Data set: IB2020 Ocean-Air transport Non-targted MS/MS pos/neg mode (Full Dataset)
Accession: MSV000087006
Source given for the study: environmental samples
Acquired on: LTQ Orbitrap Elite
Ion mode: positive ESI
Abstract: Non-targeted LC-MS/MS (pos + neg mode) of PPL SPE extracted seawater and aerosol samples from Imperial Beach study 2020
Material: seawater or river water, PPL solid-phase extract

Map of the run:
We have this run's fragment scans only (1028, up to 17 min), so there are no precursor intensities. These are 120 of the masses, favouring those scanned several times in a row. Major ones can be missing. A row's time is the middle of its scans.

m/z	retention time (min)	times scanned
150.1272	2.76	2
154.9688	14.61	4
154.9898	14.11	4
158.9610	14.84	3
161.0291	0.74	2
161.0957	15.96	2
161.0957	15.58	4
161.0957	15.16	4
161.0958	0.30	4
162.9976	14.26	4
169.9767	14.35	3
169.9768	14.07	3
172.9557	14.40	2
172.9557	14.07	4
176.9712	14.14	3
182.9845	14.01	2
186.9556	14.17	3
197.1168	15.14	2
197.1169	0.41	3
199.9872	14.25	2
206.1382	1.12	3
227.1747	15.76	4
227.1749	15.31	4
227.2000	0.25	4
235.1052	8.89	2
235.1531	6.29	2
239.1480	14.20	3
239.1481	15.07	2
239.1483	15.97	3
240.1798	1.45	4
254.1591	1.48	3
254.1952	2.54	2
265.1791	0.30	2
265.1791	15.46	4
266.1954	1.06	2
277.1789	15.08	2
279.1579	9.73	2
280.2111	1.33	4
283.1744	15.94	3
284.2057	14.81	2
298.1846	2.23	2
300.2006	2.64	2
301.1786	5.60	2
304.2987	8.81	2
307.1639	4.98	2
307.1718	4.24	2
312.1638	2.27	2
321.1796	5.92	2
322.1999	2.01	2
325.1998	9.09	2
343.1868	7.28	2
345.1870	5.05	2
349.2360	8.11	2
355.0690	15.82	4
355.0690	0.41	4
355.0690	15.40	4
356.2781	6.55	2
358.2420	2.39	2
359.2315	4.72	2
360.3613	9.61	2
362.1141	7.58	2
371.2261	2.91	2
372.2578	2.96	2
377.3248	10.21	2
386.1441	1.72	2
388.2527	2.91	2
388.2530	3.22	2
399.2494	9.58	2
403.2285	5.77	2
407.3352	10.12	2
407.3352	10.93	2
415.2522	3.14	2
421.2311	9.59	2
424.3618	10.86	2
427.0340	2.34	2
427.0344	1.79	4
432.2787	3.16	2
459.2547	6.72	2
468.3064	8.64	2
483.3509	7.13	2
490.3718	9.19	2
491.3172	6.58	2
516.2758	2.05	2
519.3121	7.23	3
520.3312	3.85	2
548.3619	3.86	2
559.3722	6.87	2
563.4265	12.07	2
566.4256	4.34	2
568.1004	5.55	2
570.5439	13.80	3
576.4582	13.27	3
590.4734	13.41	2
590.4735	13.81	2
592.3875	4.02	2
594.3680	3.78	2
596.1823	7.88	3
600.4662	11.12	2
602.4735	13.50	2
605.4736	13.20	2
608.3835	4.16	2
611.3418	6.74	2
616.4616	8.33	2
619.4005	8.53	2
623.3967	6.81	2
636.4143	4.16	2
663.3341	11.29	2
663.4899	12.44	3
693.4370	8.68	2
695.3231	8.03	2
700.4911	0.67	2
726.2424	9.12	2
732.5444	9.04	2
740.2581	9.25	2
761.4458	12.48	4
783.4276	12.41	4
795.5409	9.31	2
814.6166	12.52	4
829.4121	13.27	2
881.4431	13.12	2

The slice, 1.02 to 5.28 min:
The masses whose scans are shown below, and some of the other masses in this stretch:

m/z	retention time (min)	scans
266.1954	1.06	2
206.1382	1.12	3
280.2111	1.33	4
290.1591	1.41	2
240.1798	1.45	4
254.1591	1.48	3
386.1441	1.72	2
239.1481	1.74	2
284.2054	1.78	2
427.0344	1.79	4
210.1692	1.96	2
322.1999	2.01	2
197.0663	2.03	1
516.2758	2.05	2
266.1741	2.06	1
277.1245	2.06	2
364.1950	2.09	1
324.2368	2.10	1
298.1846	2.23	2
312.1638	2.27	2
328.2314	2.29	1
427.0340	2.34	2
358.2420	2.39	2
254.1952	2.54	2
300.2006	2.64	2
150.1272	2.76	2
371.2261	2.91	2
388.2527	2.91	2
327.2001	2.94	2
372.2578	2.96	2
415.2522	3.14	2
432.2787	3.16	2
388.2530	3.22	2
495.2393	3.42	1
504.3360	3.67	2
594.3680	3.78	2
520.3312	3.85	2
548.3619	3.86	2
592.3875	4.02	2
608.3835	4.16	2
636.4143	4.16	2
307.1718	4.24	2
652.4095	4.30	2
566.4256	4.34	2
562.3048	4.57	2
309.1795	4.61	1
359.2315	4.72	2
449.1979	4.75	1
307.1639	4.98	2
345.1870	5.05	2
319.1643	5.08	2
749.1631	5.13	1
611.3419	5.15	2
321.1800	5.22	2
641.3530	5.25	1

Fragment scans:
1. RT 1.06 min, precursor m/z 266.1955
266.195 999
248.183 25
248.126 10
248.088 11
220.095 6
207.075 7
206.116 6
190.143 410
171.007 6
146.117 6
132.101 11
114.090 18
Best ion formula, uncertain: C12H28NO5+.
Assigned peaks:
114.090: C6H12NO+
190.143: C9H20NO3+
248.183: C12H26NO4+
266.195: C12H28NO5+ precursor

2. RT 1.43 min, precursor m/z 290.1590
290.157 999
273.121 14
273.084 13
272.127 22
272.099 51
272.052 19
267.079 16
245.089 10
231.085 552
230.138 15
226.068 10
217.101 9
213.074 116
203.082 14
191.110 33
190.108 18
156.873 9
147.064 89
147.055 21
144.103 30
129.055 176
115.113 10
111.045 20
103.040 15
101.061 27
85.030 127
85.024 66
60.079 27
A weak lead: CAR 6:1;O2, C13H23NO6, [M+H]+. This scan alone may not settle the call.
Assigned peaks:
129.055: C9H7N+•
147.064: C6H11O4+
213.074: C10H13O5+
231.085: C10H15O6+
290.157: C13H24NO6+ precursor

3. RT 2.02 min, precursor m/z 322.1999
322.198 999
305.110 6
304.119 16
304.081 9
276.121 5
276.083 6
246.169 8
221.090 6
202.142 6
Best ion formula, uncertain: C18H28NO4+. This scan alone may not settle the call.

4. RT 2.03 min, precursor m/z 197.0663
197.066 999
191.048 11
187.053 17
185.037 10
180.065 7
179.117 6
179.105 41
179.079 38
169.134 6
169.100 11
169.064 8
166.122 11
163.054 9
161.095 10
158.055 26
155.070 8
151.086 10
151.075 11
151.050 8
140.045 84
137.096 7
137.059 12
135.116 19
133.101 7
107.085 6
Likely formula C7H8N4O3 ([M+H]+, ion C7H9N4O3+).

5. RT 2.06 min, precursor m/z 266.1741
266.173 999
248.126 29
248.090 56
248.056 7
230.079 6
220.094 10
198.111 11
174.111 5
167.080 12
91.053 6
Best ion formula, uncertain: C15H24NO3+. This scan alone may not settle the call.

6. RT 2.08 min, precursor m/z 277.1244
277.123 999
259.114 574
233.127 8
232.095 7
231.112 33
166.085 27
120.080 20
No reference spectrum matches. Tentative formulas, best first: C10H20F3O5+ 0.73; C16H21O2S+ 0.16. If right, neutral C10H19F3O5, [M+H]+. Precursor loses H2O to 259.114.

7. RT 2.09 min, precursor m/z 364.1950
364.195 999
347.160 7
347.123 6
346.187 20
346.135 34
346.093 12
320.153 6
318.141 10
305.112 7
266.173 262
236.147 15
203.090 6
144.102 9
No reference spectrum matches. Tentative formulas, best first: C16H30NO8+ 0.89. If right, neutral C16H29NO8, [M+H]+. Assuming C16H30NO8+: fragment formulas: 266.173 C15H24NO3+, 236.147 C10H22NO5+.

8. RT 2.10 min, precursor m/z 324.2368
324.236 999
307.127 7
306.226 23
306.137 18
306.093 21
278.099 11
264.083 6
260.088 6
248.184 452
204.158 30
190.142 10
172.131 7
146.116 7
Likely formula C15H33NO6 ([M+H]+, ion C15H34NO6+). Likely class: Organonitrogen compounds.
Assigned peaks:
204.158: C10H22NO3+
248.184: C12H26NO4+
306.226: C15H32NO5+
324.236: C15H34NO6+ precursor
Ranked candidates for C15H33NO6 [M+H]+:
41% CC(O)COCCN(CCOCC(C)O)CCOCC(C)O
6% OCCCOCCN(CCOCCCO)CCOCCCO
53% none of these

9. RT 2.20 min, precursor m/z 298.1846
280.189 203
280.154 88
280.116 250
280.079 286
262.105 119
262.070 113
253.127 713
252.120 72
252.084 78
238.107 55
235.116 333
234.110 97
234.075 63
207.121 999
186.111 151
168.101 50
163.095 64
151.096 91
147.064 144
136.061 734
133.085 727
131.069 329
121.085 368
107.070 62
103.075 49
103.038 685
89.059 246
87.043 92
Likely formula C12H24O7 ([M+NH4]+, ion C12H28NO7+).
Assigned peaks:
87.043: C4H7O2+
89.059: C4H9O2+
103.038: C4H7O3+
103.075: C5H11O2+
107.070: C4H11O3+
121.085: C5H13O3+
131.069: C6H11O3+
133.085: C6H13O3+
147.064: C6H11O4+
151.096: C6H15O4+
163.095: C7H15O4+
168.101: C9H14NO2+
186.111: C9H16NO3+
207.121: C9H19O5+
235.116: C10H19O6+
253.127: C10H21O7+
Ranked candidates for C12H24O7 [M+NH4]+:
26% CCOC(=O)COCCOCCOCCOCCO
74% none of these

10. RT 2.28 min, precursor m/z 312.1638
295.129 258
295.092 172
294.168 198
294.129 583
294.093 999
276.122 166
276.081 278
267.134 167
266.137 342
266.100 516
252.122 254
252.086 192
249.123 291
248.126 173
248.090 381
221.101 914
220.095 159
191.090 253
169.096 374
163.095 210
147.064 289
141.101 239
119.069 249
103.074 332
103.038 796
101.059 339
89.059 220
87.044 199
Best ion formula, uncertain: C12H26NO8+. This scan alone may not settle the call.

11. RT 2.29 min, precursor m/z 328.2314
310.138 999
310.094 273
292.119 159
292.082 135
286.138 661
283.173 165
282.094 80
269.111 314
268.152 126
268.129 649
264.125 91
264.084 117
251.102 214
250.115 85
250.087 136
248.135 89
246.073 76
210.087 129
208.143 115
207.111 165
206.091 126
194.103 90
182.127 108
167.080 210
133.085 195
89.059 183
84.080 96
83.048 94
Best ion formula, uncertain: C14H34NO7+. This scan alone may not settle the call.

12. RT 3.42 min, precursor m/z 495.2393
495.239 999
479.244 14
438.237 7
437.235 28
Best ion formula, uncertain: C20H40NaO12+.
Assigned peaks:
437.235: C20H37O10+
495.239: C20H40NaO12+ precursor

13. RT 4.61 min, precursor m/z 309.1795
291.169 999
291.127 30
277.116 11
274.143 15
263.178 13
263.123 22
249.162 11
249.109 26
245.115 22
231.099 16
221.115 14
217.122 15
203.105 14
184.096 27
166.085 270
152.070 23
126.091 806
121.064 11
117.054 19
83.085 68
Ion formula C16H25N2O4+; adduct and structure open.
Assigned peaks:
83.085: C6H11+
126.091: C7H12NO+
166.085: C9H12NO2+
291.169: C16H23N2O3+

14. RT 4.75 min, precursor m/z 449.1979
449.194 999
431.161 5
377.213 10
Likely formula C18H34O11 ([M+Na]+, ion C18H34NaO11+). Likely class: Carboxylic acids and derivatives. This ion alone may not settle the call.
Assigned peaks:
377.213: C16H34NaO8+
449.194: C18H34NaO11+ precursor

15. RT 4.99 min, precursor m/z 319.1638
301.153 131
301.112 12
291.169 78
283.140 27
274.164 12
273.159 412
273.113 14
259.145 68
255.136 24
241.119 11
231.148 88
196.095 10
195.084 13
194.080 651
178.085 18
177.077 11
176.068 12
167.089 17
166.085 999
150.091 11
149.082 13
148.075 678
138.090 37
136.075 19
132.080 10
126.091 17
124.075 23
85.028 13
Likely formula C17H22N2O4 ([M+H]+, ion C17H23N2O4+).
Assigned peaks:
148.075: C9H10NO+
166.085: C9H12NO2+
194.080: C10H12NO3+
231.148: C14H19N2O+
273.159: C16H21N2O2+
291.169: C16H23N2O3+
301.153: C17H21N2O3+

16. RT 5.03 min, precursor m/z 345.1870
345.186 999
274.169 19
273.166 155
Likely formula C15H30O7 ([M+Na]+, ion C15H30NaO7+).
Assigned peaks:
273.166: C12H26NaO5+
345.186: C15H30NaO7+ precursor
Ranked candidates for C15H30O7 [M+Na]+:
49% CCCCOCCOCCOCCOCCOCCC(=O)O
51% none of these

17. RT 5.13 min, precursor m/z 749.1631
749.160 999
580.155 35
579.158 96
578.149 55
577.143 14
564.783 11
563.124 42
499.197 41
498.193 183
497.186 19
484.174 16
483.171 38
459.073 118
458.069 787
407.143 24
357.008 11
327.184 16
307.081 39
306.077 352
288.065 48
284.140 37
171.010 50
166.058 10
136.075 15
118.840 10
Ion formula C37H37N2O9S3+; adduct and structure open. Likely class: Benzene and substituted derivatives.
Assigned peaks:
171.010: C7H7O3S+
306.077: C15H16NO4S+
458.069: C22H20NO6S2+
483.171: C29H27N2O3S+
498.193: C30H30N2O3S+•
579.158: C30H31N2O6S2+
749.160: C37H37N2O9S3+ precursor

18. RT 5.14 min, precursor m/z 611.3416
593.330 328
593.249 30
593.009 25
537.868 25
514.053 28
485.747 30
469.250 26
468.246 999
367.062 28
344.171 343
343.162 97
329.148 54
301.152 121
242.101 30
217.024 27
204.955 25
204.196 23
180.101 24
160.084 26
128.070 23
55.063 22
Likely formula C33H46N4O7 ([M+H]+, ion C33H47N4O7+). Likely class: Tetrapyrroles and derivatives.
Assigned peaks:
301.152: C17H21N2O3+
329.148: C18H21N2O4+
343.162: C19H23N2O4+
344.171: C19H24N2O4+•
468.246: C26H34N3O5+
593.330: C33H45N4O6+
Ranked candidates for C33H46N4O7 [M+H]+:
5% CCC1C(C=C2NC(Cc3[nH]c(CC4NC(=O)C(C(C)O)=C4C)c(C)c3CCC(=O)O)=C(CCC(=O)O)C2C)NC(=O)C1C
5% CC=C1C(O)NC(Cc2[nH]c(C=c3[nH]c(=C(O)C4NC(=O)C(C)C4CC)c(C)c3CCC(=O)O)c(CCC(=O)O)c2C)C1C
90% none of these

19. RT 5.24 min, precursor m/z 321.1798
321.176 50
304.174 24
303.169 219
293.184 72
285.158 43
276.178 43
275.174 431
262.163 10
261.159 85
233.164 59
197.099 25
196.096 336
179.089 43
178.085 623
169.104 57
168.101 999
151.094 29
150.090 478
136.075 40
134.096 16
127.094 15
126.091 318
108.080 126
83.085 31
Ion formula C17H25N2O4+; adduct and structure open.
Assigned peaks:
108.080: C7H10N+
126.091: C7H12NO+
150.090: C9H12NO+
168.101: C9H14NO2+
178.085: C10H12NO2+
196.096: C10H14NO3+
233.164: C14H21N2O+
261.159: C15H21N2O2+
275.174: C16H23N2O2+
285.158: C17H21N2O2+
293.184: C16H25N2O3+
303.169: C17H23N2O3+
321.176: C17H25N2O4+ precursor

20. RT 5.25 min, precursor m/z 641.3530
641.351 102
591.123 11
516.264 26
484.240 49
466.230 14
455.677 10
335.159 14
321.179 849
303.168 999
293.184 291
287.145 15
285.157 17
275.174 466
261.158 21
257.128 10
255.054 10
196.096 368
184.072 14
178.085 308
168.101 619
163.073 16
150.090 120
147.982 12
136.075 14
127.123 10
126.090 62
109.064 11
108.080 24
Best ion formula, uncertain: C34H49N4O8+. This ion alone may not settle the call.
Assigned peaks:
126.090: C7H12NO+
150.090: C9H12NO+
168.101: C9H14NO2+
178.085: C10H12NO2+
196.096: C10H14NO3+
275.174: C16H23N2O2+
293.184: C16H25N2O3+
303.168: C17H23N2O3+
321.179: C17H25N2O4+
484.240: C26H34N3O6+
641.351: C34H49N4O8+ precursor

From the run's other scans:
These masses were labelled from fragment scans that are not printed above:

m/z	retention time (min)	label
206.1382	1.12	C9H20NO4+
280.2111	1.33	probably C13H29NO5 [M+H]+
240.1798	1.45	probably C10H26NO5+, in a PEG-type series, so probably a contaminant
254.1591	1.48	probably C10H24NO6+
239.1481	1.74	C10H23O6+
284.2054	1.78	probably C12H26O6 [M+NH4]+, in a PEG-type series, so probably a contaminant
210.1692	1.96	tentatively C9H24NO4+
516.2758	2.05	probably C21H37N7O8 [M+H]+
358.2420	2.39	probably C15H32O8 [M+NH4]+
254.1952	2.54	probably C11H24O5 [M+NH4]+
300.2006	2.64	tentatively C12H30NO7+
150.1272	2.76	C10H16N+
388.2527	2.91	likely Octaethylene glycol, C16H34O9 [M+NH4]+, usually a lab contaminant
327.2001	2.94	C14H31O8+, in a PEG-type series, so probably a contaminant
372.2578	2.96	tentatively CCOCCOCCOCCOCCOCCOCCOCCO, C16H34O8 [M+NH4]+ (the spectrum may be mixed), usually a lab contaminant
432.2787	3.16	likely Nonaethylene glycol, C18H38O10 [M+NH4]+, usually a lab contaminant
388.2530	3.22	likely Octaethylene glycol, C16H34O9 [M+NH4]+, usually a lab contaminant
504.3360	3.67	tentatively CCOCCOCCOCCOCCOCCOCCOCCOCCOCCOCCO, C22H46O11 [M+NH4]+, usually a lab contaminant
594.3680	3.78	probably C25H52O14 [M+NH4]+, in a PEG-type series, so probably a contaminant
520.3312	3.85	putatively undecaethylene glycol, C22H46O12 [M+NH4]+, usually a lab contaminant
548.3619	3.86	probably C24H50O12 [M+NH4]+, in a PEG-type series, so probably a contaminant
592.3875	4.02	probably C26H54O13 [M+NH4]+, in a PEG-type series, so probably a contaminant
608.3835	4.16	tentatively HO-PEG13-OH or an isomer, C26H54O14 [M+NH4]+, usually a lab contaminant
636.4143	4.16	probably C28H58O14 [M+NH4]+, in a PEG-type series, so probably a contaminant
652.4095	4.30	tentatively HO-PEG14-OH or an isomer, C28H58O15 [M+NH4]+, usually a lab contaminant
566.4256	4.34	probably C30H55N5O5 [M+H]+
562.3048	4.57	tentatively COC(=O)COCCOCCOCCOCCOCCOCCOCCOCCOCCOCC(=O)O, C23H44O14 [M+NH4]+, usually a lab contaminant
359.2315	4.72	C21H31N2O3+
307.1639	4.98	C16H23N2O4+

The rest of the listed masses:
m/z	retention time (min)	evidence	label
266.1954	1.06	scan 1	tentatively C12H28NO5+
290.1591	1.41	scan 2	tentatively CAR 6:1;O2, C13H23NO6 [M+H]+
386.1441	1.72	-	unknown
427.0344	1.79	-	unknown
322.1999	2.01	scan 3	tentatively C18H28NO4+
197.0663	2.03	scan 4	probably C7H8N4O3 [M+H]+
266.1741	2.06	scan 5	tentatively C15H24NO3+
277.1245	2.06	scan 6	unknown
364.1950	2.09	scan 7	unknown
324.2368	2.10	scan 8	probably C15H33NO6 [M+H]+
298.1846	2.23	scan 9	probably C12H24O7 [M+NH4]+, in a PEG-type series, so probably a contaminant
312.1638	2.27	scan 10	tentatively C12H26NO8+
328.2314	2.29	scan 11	tentatively C14H34NO7+, in a PEG-type series, so probably a contaminant
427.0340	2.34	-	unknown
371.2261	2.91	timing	probably [M+H]+ of the molecule that gives 388.2527 (likely Octaethylene glycol), usually a lab contaminant
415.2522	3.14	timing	probably [M+H]+ of the molecule that gives 432.2787 (likely Nonaethylene glycol), usually a lab contaminant
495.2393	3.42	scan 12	tentatively C20H40NaO12+
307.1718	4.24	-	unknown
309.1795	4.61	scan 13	C16H25N2O4+
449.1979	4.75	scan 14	probably C18H34O11 [M+Na]+
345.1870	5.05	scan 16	probably C15H30O7 [M+Na]+
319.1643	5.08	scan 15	probably C17H22N2O4 [M+H]+
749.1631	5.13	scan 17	C37H37N2O9S3+
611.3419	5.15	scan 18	probably C33H46N4O7 [M+H]+
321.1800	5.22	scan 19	C17H25N2O4+
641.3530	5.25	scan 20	tentatively C34H49N4O8+

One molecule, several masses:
- At 2.91 min, 2 masses probably come from one molecule, likely Octaethylene glycol (C16H34O9), usually a lab contaminant: 388.2527 [M+NH4]+ and 371.2261 [M+H]+.
- At 3.16 min, 2 masses probably come from one molecule, likely Nonaethylene glycol (C18H38O10), usually a lab contaminant: 432.2787 [M+NH4]+ and 415.2522 [M+H]+.